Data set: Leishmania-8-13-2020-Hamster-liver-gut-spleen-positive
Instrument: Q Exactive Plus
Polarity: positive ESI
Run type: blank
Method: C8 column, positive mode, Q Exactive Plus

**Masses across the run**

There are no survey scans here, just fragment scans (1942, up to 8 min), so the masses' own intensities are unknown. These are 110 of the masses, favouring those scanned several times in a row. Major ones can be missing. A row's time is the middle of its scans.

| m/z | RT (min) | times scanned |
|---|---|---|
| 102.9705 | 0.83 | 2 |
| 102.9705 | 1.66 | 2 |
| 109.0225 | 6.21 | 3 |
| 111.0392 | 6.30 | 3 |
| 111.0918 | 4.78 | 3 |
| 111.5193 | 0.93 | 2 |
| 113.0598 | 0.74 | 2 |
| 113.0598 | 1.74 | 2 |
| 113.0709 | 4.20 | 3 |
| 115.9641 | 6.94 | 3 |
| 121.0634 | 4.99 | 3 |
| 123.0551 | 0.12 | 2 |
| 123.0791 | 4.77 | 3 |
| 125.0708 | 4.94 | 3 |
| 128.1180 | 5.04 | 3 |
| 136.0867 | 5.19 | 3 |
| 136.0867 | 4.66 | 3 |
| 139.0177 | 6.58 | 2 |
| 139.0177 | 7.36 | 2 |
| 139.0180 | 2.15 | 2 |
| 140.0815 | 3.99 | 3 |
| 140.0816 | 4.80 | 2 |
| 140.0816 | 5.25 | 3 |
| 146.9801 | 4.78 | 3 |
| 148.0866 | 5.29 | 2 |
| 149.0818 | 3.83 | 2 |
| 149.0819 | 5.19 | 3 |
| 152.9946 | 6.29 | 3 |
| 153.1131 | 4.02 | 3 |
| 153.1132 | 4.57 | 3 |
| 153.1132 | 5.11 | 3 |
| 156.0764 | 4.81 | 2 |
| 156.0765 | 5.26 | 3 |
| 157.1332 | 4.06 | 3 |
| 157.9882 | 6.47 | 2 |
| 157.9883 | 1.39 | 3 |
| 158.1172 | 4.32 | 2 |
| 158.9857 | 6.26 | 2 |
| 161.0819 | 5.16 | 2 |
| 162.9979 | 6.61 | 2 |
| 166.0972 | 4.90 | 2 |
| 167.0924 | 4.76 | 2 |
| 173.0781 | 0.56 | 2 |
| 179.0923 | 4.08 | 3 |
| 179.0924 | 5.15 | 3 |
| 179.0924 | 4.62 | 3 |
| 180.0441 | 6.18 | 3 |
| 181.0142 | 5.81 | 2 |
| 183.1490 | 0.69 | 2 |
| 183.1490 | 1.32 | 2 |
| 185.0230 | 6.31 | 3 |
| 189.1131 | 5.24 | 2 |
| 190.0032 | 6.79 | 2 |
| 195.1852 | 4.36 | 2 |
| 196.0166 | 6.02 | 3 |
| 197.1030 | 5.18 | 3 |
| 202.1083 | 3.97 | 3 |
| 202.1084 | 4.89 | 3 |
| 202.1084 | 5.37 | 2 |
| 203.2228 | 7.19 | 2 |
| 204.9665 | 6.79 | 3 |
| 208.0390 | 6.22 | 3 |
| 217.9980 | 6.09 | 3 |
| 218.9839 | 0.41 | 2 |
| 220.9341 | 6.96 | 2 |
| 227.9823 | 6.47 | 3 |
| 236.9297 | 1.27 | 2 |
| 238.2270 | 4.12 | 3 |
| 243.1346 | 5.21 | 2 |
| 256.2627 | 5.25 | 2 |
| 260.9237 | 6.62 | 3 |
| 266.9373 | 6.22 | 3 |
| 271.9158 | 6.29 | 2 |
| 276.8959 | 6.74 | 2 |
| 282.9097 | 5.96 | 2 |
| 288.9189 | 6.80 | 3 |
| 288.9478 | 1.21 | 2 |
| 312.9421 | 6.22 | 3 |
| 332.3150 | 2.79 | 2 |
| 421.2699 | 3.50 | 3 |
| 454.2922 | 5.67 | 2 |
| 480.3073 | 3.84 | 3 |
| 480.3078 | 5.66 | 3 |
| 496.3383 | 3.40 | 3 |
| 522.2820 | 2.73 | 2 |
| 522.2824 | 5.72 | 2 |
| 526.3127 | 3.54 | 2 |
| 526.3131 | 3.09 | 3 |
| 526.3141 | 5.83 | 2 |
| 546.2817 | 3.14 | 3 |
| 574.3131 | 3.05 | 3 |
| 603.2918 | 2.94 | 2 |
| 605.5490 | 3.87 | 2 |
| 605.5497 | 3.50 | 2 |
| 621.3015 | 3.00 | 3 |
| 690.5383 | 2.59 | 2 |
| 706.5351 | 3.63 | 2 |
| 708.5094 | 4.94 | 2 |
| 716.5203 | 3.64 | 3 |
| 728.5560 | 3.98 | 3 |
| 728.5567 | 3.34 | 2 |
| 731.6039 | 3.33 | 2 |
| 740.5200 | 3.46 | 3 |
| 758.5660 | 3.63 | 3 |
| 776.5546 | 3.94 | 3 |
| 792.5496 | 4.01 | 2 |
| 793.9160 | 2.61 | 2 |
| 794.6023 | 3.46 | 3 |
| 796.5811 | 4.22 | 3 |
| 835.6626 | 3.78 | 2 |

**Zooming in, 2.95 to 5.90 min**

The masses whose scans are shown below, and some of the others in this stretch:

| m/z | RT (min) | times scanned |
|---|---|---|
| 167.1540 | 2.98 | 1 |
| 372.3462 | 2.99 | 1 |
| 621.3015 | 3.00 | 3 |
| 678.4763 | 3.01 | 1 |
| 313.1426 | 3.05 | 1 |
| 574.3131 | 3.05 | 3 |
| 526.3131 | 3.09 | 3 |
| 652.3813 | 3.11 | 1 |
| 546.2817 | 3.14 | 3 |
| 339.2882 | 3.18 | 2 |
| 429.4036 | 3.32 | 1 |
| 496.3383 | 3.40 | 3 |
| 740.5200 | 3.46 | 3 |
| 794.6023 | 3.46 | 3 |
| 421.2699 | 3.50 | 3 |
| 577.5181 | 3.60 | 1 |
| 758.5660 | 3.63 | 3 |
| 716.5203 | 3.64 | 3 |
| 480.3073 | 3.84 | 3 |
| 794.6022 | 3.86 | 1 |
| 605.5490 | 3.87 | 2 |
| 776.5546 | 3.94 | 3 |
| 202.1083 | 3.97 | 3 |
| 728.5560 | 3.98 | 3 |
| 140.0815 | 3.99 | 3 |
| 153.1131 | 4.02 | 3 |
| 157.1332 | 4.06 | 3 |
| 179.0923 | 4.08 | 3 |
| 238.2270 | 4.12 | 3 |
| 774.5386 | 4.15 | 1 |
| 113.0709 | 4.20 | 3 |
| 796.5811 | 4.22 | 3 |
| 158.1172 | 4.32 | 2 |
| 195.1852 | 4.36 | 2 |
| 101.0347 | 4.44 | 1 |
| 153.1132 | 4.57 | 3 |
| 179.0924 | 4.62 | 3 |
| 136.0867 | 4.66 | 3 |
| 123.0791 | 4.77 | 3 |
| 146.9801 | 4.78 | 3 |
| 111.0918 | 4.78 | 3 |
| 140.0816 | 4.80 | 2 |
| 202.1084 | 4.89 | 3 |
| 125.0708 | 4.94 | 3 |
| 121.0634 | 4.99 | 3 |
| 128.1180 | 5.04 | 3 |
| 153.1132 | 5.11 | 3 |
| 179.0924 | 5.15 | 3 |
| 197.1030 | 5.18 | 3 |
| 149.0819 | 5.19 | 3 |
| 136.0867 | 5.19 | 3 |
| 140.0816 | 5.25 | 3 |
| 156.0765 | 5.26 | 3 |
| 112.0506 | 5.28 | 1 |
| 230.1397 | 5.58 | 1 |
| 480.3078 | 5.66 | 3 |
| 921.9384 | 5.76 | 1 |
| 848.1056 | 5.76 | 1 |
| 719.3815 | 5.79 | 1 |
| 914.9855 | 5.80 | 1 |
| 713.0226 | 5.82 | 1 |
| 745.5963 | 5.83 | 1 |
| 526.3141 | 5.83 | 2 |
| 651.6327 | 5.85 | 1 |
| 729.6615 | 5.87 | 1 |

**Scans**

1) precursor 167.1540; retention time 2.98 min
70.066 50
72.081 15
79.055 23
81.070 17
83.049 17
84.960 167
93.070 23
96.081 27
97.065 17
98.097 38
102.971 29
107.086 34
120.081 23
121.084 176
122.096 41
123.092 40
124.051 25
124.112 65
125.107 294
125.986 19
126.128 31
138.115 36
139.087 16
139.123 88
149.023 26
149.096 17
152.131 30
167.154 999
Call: The ion is C10H19N2+. This scan alone may not settle the call.
Peak formulas, by exact mass: m/z 167.154 C10H19N2+ precursor; m/z 139.123 C8H15N2+ loss of C2H4; m/z 126.128 C8H16N+ loss of C2H3N; m/z 125.107 C7H13N2+ loss of C3H6; m/z 124.112 C8H14N+ loss of C2H5N; m/z 122.096 C8H12N+ loss of C2H7N; m/z 107.086 C8H11+ loss of C2H8N2; m/z 98.097 C6H12N+ loss of C4H7N; m/z 96.081 C6H10N+ loss of C4H9N; m/z 93.070 C7H9+ loss of C3H10N2; m/z 81.070 C6H9+ loss of C4H10N2; m/z 79.055 C6H7+ loss of C4H12N2; m/z 72.081 C4H10N+ loss of C6H9N; m/z 70.066 C4H8N+ loss of C6H11N

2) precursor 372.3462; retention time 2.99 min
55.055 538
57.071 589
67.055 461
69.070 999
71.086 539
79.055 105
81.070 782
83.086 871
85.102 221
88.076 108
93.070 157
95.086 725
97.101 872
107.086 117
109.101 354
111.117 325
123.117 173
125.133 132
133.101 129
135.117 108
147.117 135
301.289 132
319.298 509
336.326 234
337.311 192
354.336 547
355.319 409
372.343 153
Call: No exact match. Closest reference: FA 22:1 amide ([M+H]+ 338.3417), shifted by +34.0055 (+H2O2). So [M+H]+ of C22H45NO3. The link is tentative.
Peak formulas, by exact mass: m/z 337.311 C22H41O2+ loss of H2O + NH3; m/z 135.117 C10H15+; m/z 125.133 C9H17+; m/z 123.117 C9H15+; m/z 111.117 C8H15+; m/z 109.101 C8H13+; m/z 107.086 C8H11+; m/z 97.101 C7H13+; m/z 95.086 C7H11+; m/z 93.070 C7H9+; m/z 85.102 C6H13+; m/z 83.086 C6H11+; m/z 81.070 C6H9+; m/z 79.055 C6H7+; m/z 71.086 C5H11+; m/z 69.070 C5H9+; m/z 67.055 C5H7+; m/z 57.071 C4H9+; m/z 55.055 C4H7+

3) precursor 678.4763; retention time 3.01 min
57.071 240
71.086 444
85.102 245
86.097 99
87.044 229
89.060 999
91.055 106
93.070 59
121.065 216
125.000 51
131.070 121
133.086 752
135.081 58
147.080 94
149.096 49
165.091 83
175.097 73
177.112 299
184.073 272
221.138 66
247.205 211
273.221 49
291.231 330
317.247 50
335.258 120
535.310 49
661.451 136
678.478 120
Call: The ion is C35H68NO11+. Class: Phenol ethers.
Peak formulas, by exact mass: m/z 678.478 C35H68NO11+ precursor; m/z 661.451 C35H65O11+ loss of NH3; m/z 535.310 C26H47O11+; m/z 335.258 C21H35O3+; m/z 317.247 C21H33O2+; m/z 291.231 C19H31O2+; m/z 273.221 C19H29O+; m/z 247.205 C17H27O+; m/z 221.138 C10H21O5+; m/z 177.112 C8H17O4+; m/z 175.097 C8H15O4+; m/z 165.091 C10H13O2+; m/z 149.096 C10H13O+; m/z 147.080 C10H11O+; m/z 135.081 C9H11O+; m/z 133.086 C6H13O3+; m/z 131.070 C6H11O3+; m/z 121.065 C8H9O+; m/z 93.070 C7H9+; m/z 91.055 C7H7+; m/z 89.060 C4H9O2+; m/z 87.044 C4H7O2+; m/z 85.102 C6H13+; m/z 71.086 C5H11+; m/z 57.071 C4H9+

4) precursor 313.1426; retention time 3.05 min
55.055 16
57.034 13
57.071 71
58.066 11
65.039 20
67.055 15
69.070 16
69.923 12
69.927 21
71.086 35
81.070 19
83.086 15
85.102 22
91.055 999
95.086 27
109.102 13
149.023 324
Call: The ion is C19H21O4+.
Peak formulas, by exact mass: m/z 149.023 C8H5O3+; m/z 91.055 C7H7+; m/z 57.071 C4H9+

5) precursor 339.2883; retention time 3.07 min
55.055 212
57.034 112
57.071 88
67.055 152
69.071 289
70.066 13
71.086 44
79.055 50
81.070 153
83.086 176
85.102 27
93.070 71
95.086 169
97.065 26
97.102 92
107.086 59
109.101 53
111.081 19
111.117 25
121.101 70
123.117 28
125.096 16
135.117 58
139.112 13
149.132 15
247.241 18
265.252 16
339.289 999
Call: C21H39O3+; most likely C21H40O4 as [M+H-H2O]+. No structure assigned.
Peak formulas, by exact mass: m/z 339.289 C21H39O3+ precursor; m/z 265.252 C18H33O+ loss of C3H6O2; m/z 149.132 C11H17+; m/z 139.112 C9H15O+; m/z 135.117 C10H15+; m/z 125.096 C8H13O+; m/z 123.117 C9H15+; m/z 121.101 C9H13+; m/z 111.117 C8H15+; m/z 111.081 C7H11O+; m/z 109.101 C8H13+; m/z 107.086 C8H11+; m/z 97.102 C7H13+; m/z 97.065 C6H9O+; m/z 95.086 C7H11+; m/z 93.070 C7H9+; m/z 85.102 C6H13+; m/z 83.086 C6H11+; m/z 81.070 C6H9+; m/z 79.055 C6H7+; m/z 71.086 C5H11+; m/z 69.071 C5H9+; m/z 67.055 C5H7+; m/z 57.071 C4H9+; m/z 57.034 C3H5O+; m/z 55.055 C4H7+

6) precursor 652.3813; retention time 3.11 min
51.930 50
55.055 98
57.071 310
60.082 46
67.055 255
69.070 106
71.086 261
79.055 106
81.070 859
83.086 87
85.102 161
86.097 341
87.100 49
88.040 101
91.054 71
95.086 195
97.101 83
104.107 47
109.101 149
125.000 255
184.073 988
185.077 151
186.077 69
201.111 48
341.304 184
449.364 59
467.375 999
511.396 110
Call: Tentatively the lipid PS 25:1;O (C31H58NO11P, [M+H]+).
Peak formulas, by exact mass: m/z 467.375 C28H51O5+; m/z 449.364 C28H49O4+; m/z 184.073 C5H15NO4P+; m/z 125.000 C2H6O4P+; m/z 109.101 C8H13+; m/z 104.107 C5H14NO+; m/z 97.101 C7H13+; m/z 95.086 C7H11+; m/z 91.054 C7H7+; m/z 88.040 C3H6NO2+; m/z 86.097 C5H12N+; m/z 85.102 C6H13+; m/z 83.086 C6H11+; m/z 81.070 C6H9+; m/z 79.055 C6H7+; m/z 71.086 C5H11+; m/z 69.070 C5H9+; m/z 67.055 C5H7+; m/z 60.082 C3H10N+; m/z 57.071 C4H9+; m/z 55.055 C4H7+

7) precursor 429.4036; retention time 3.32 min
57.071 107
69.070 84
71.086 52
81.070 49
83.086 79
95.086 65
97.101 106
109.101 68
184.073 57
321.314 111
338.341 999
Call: The ion is C25H53N2O3+.
Peak formulas, by exact mass: m/z 338.341 C22H44NO+ loss of C3H9NO2; m/z 109.101 C8H13+; m/z 97.101 C7H13+; m/z 95.086 C7H11+; m/z 83.086 C6H11+; m/z 81.070 C6H9+; m/z 71.086 C5H11+; m/z 69.070 C5H9+; m/z 57.071 C4H9+

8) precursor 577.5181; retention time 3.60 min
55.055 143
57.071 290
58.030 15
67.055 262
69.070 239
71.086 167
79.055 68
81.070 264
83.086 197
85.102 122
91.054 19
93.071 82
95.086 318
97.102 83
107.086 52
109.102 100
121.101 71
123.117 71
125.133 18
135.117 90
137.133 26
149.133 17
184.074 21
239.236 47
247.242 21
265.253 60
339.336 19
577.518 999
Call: Ion formula probably C37H69O4+.
Peak formulas, by exact mass: m/z 577.518 C37H69O4+ precursor; m/z 265.253 C18H33O+; m/z 247.242 C18H31+; m/z 239.236 C16H31O+; m/z 149.133 C11H17+; m/z 137.133 C10H17+; m/z 135.117 C10H15+; m/z 125.133 C9H17+; m/z 123.117 C9H15+; m/z 121.101 C9H13+; m/z 109.102 C8H13+; m/z 107.086 C8H11+; m/z 97.102 C7H13+; m/z 95.086 C7H11+; m/z 93.071 C7H9+; m/z 91.054 C7H7+; m/z 85.102 C6H13+; m/z 83.086 C6H11+; m/z 81.070 C6H9+; m/z 79.055 C6H7+; m/z 71.086 C5H11+; m/z 69.070 C5H9+; m/z 67.055 C5H7+; m/z 57.071 C4H9+; m/z 55.055 C4H7+

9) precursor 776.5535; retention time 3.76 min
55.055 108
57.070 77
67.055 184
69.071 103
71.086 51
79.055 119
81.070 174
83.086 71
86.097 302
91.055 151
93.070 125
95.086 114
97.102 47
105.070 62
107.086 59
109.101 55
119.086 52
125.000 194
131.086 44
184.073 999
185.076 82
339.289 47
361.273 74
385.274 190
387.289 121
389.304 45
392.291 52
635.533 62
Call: The ion is C45H79NO7P+.
Peak formulas, by exact mass: m/z 387.289 C25H39O3+; m/z 361.273 C23H37O3+; m/z 339.289 C21H39O3+; m/z 184.073 C5H15NO4P+; m/z 131.086 C10H11+; m/z 125.000 C2H6O4P+; m/z 119.086 C9H11+; m/z 109.101 C8H13+; m/z 107.086 C8H11+; m/z 105.070 C8H9+; m/z 97.102 C7H13+; m/z 95.086 C7H11+; m/z 93.070 C7H9+; m/z 91.055 C7H7+; m/z 86.097 C5H12N+; m/z 83.086 C6H11+; m/z 81.070 C6H9+; m/z 79.055 C6H7+; m/z 71.086 C5H11+; m/z 69.071 C5H9+; m/z 67.055 C5H7+; m/z 57.070 C4H9+; m/z 55.055 C4H7+

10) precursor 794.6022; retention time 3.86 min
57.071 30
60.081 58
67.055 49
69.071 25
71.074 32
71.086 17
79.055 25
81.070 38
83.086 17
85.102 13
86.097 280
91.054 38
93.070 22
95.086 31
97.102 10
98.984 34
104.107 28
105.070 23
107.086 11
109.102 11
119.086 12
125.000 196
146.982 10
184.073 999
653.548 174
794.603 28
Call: The ion is C44H86NNaO7P+. This ion alone may not settle the call.
Peak formulas, by exact mass: m/z 794.603 C44H86NNaO7P+ precursor; m/z 86.097 C5H12N+; m/z 67.055 C5H7+; m/z 60.081 C3H10N+

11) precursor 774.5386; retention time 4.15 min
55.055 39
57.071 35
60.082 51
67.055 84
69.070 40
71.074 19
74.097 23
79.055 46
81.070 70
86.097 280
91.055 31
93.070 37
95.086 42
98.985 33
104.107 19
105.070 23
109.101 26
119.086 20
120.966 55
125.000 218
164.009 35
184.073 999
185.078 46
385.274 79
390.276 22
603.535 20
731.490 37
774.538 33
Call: Ion formula probably C45H77NO7P+. This scan alone may not settle the call.
Peak formulas, by exact mass: m/z 774.538 C45H77NO7P+ precursor; m/z 184.073 C5H15NO4P+; m/z 125.000 C2H6O4P+; m/z 95.086 C7H11+; m/z 86.097 C5H12N+; m/z 81.070 C6H9+; m/z 79.055 C6H7+; m/z 69.070 C5H9+; m/z 67.055 C5H7+; m/z 60.082 C3H10N+

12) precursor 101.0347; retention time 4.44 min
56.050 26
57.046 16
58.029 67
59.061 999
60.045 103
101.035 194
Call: Ion formula probably C3H5N2O2+. Much of the strong signal is not assigned to this ion.

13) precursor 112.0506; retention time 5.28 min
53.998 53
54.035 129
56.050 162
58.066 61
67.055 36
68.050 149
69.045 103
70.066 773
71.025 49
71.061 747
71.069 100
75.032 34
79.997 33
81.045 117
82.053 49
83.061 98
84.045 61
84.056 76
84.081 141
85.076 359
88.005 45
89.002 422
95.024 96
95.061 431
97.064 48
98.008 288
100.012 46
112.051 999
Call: Ion formula probably C4H6N3O+.

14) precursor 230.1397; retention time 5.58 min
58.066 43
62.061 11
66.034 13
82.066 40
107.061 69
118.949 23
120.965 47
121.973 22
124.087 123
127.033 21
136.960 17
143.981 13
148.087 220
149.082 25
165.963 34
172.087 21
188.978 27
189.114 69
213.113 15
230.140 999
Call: The ion is C12H16N5+.
Peak formulas, by exact mass: m/z 230.140 C12H16N5+ precursor; m/z 213.113 C12H13N4+ loss of NH3; m/z 189.114 C10H13N4+ loss of C2H3N; m/z 172.087 C10H10N3+ loss of C2H6N2; m/z 149.082 C7H9N4+ loss of C5H7N; m/z 148.087 C8H10N3+ loss of C4H6N2; m/z 124.087 C6H10N3+; m/z 107.061 C6H7N2+; m/z 82.066 C5H8N+; m/z 66.034 C4H4N+; m/z 58.066 C3H8N+

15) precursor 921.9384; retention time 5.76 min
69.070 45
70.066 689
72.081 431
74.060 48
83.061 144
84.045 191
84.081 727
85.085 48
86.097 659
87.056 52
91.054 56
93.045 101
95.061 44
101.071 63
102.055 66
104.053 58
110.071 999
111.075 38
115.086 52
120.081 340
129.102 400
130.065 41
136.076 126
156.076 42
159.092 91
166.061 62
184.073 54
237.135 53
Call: Low-mass fragments fit 159.092 C10H11N2+, 120.081 C8H10N+, 115.086 C5H11N2O+, 110.071 C5H8N3+, 102.055 C4H8NO2+, 101.071 C4H9N2O+, 93.045 C5H5N2+, 91.054 C7H7+, 87.056 C3H7N2O+, 86.097 C5H12N+, 84.081 C5H10N+, 84.045 C4H6NO+, 83.061 C4H7N2+, 72.081 C4H10N+, 70.066 C4H8N+. Commonly read as 120.081 (phenylalanine immonium), 110.071 (histidine immonium), 84.081 (lysine or pipecolate immonium), though other structures fit.

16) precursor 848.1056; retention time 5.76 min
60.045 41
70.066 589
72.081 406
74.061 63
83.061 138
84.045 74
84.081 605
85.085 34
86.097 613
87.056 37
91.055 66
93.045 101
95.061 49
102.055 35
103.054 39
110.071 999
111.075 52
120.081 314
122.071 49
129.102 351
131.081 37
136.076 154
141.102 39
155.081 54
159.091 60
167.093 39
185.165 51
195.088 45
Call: Low-mass fragments fit 159.091 C10H11N2+, 120.081 C8H10N+, 110.071 C5H8N3+, 93.045 C5H5N2+, 91.055 C7H7+, 86.097 C5H12N+, 84.081 C5H10N+, 84.045 C4H6NO+, 83.061 C4H7N2+, 74.061 C3H8NO+, 72.081 C4H10N+, 70.066 C4H8N+. Commonly read as 120.081 (phenylalanine immonium), 110.071 (histidine immonium), 86.097 (leucine or isoleucine immonium), though other structures fit.

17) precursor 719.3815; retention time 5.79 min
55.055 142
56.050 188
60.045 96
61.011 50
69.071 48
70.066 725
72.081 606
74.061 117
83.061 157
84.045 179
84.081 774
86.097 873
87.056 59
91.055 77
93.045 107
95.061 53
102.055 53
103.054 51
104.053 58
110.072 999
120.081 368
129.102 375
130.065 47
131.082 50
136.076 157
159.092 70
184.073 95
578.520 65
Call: Low-mass fragments fit 159.092 C10H11N2+, 131.082 C5H11N2O2+, 120.081 C8H10N+, 110.072 C5H8N3+, 103.054 C8H7+, 102.055 C4H8NO2+, 95.061 C5H7N2+, 93.045 C5H5N2+, 91.055 C7H7+, 87.056 C3H7N2O+, 86.097 C5H12N+, 84.081 C5H10N+, 84.045 C4H6NO+, 83.061 C4H7N2+, 74.061 C3H8NO+, 72.081 C4H10N+, 70.066 C4H8N+, 60.045 C2H6NO+, 56.050 C3H6N+, 55.055 C4H7+. Commonly read as 120.081 (phenylalanine immonium), 110.072 (histidine immonium), 84.081 (lysine or pipecolate immonium), though other structures fit.

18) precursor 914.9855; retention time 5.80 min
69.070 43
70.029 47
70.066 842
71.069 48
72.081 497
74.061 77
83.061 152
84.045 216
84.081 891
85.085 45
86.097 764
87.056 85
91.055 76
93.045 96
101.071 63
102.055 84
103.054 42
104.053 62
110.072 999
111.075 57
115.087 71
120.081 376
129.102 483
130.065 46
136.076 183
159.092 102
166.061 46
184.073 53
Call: Low-mass fragments fit 159.092 C10H11N2+, 120.081 C8H10N+, 115.087 C5H11N2O+, 110.072 C5H8N3+, 102.055 C4H8NO2+, 101.071 C4H9N2O+, 93.045 C5H5N2+, 91.055 C7H7+, 87.056 C3H7N2O+, 86.097 C5H12N+, 84.081 C5H10N+, 84.045 C4H6NO+, 83.061 C4H7N2+, 74.061 C3H8NO+, 72.081 C4H10N+, 70.066 C4H8N+. Commonly read as 120.081 (phenylalanine immonium), 110.072 (histidine immonium), 84.081 (lysine or pipecolate immonium), though other structures fit.

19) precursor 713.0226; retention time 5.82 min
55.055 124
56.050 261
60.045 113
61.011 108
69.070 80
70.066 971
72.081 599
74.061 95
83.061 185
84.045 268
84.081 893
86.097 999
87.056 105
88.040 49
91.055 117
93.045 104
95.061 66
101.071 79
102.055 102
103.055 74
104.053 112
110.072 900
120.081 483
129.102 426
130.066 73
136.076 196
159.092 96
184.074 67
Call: Low-mass fragments fit 159.092 C10H11N2+, 130.066 C9H8N+, 120.081 C8H10N+, 110.072 C5H8N3+, 103.055 C8H7+, 102.055 C4H8NO2+, 101.071 C4H9N2O+, 95.061 C5H7N2+, 93.045 C5H5N2+, 91.055 C7H7+, 87.056 C3H7N2O+, 86.097 C5H12N+, 84.081 C5H10N+, 84.045 C4H6NO+, 83.061 C4H7N2+, 74.061 C3H8NO+, 72.081 C4H10N+, 70.066 C4H8N+, 69.070 C5H9+, 60.045 C2H6NO+, 56.050 C3H6N+, 55.055 C4H7+. Commonly read as 120.081 (phenylalanine immonium), 110.072 (histidine immonium), 84.081 (lysine or pipecolate immonium), though other structures fit.

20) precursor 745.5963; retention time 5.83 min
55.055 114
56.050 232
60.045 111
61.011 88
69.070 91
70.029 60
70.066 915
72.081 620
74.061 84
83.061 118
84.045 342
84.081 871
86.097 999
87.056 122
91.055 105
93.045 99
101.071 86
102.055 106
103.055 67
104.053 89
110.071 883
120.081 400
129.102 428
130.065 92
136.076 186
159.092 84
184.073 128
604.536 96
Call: Low-mass fragments fit 159.092 C10H11N2+, 130.065 C9H8N+, 120.081 C8H10N+, 110.071 C5H8N3+, 103.055 C8H7+, 102.055 C4H8NO2+, 101.071 C4H9N2O+, 93.045 C5H5N2+, 91.055 C7H7+, 87.056 C3H7N2O+, 86.097 C5H12N+, 84.081 C5H10N+, 84.045 C4H6NO+, 83.061 C4H7N2+, 74.061 C3H8NO+, 72.081 C4H10N+, 70.066 C4H8N+, 70.029 C3H4NO+, 69.070 C5H9+, 60.045 C2H6NO+, 56.050 C3H6N+, 55.055 C4H7+. Commonly read as 120.081 (phenylalanine immonium), 110.071 (histidine immonium), 84.081 (lysine or pipecolate immonium), though other structures fit.

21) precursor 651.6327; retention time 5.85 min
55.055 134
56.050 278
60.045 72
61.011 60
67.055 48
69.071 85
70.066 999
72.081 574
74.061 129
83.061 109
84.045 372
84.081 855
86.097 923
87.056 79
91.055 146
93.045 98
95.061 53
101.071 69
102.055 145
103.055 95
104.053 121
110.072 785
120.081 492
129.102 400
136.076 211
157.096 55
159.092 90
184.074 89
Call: Low-mass fragments fit 159.092 C10H11N2+, 120.081 C8H10N+, 110.072 C5H8N3+, 103.055 C8H7+, 102.055 C4H8NO2+, 101.071 C4H9N2O+, 95.061 C5H7N2+, 93.045 C5H5N2+, 91.055 C7H7+, 87.056 C3H7N2O+, 86.097 C5H12N+, 84.081 C5H10N+, 84.045 C4H6NO+, 83.061 C4H7N2+, 74.061 C3H8NO+, 72.081 C4H10N+, 70.066 C4H8N+, 69.071 C5H9+, 60.045 C2H6NO+, 56.050 C3H6N+, 55.055 C4H7+. Commonly read as 120.081 (phenylalanine immonium), 110.072 (histidine immonium), 84.081 (lysine or pipecolate immonium), though other structures fit.

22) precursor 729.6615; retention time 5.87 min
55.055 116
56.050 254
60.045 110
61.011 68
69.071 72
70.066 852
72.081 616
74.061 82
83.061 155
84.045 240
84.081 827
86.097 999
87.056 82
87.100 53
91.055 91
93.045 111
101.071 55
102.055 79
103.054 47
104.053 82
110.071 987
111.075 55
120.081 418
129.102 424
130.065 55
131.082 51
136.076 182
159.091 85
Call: Ion formula probably C48H86N2NaO+.
Peak formulas, by exact mass: m/z 159.091 C10H11N2+; m/z 136.076 C8H10NO+; m/z 130.065 C9H8N+; m/z 129.102 C6H13N2O+; m/z 120.081 C8H10N+; m/z 103.054 C8H7+; m/z 101.071 C4H9N2O+; m/z 93.045 C5H5N2+; m/z 91.055 C7H7+; m/z 87.056 C3H7N2O+; m/z 86.097 C5H12N+; m/z 84.081 C5H10N+; m/z 84.045 C4H6NO+; m/z 83.061 C4H7N2+; m/z 74.061 C3H8NO+; m/z 72.081 C4H10N+; m/z 70.066 C4H8N+; m/z 69.071 C5H9+; m/z 60.045 C2H6NO+; m/z 56.050 C3H6N+; m/z 55.055 C4H7+

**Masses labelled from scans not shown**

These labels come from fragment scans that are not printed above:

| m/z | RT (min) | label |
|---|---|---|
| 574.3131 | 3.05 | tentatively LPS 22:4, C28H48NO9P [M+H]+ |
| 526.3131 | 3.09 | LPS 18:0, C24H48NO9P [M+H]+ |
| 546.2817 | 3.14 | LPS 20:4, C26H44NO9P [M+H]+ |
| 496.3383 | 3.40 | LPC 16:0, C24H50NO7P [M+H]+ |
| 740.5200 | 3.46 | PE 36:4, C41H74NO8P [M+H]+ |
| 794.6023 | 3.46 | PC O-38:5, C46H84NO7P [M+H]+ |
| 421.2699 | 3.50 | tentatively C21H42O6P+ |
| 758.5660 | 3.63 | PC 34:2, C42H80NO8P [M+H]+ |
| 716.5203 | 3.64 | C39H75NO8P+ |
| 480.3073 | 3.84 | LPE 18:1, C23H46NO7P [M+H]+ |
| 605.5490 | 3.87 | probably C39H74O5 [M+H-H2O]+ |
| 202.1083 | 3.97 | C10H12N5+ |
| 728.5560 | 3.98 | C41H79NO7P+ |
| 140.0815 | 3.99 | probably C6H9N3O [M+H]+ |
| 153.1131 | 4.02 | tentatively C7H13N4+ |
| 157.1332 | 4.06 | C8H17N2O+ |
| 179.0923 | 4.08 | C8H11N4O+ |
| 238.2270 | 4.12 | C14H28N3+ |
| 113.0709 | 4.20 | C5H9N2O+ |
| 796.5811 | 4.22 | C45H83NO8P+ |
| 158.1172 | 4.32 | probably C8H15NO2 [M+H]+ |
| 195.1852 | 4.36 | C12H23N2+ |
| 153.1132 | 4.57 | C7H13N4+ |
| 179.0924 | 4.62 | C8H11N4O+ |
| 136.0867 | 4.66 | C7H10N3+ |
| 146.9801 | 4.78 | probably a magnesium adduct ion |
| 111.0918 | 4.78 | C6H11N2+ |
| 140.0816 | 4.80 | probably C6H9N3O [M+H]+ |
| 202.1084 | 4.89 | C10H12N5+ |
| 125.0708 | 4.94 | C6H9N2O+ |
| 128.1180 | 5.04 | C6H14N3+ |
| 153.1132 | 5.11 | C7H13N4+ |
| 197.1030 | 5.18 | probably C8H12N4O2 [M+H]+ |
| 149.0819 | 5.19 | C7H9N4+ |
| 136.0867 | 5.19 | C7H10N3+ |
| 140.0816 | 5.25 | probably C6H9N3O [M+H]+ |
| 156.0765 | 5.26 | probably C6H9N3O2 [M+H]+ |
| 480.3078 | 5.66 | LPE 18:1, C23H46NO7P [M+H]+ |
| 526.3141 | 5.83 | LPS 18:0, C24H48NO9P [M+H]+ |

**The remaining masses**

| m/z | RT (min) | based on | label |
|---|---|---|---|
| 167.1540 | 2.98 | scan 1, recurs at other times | probably C10H19N2+ (perhaps background, or a peak's tail) |
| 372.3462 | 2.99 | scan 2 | probably C22H45NO3 [M+H]+ |
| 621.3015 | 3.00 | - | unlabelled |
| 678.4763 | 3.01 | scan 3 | C35H68NO11+ |
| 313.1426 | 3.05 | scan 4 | C19H21O4+ |
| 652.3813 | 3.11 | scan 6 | tentatively PS 25:1;O, C31H58NO11P [M+H]+ |
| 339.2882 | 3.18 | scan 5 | probably C21H40O4 [M+H-H2O]+ |
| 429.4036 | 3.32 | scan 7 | C25H53N2O3+ |
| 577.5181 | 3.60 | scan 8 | tentatively C37H69O4+ |
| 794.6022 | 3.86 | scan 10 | probably C44H86NNaO7P+ |
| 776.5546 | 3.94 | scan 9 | C45H79NO7P+ |
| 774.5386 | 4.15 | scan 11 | tentatively C45H77NO7P+ |
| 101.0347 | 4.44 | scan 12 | tentatively C3H5N2O2+ (the spectrum may be mixed) |
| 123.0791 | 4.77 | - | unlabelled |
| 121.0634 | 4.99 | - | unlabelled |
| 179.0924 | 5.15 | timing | probably [M+H-H2O]+ of the molecule that gives 197.1030 (C8H12N4O2) |
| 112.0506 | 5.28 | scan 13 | tentatively C4H6N3O+ |
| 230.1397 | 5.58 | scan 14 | C12H16N5+ |
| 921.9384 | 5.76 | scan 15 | unlabelled |
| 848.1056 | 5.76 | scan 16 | unlabelled |
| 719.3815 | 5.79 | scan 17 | unlabelled |
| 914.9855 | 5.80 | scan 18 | unlabelled |
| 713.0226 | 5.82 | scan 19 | unlabelled |
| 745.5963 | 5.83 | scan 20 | unlabelled |
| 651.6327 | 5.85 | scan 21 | unlabelled |
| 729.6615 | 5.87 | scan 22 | tentatively C48H86N2NaO+ |

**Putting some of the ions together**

- At 5.18 min, 2 masses probably come from one molecule, C8H12N4O2: 197.1030 [M+H]+ and 179.0924 [M+H-H2O]+.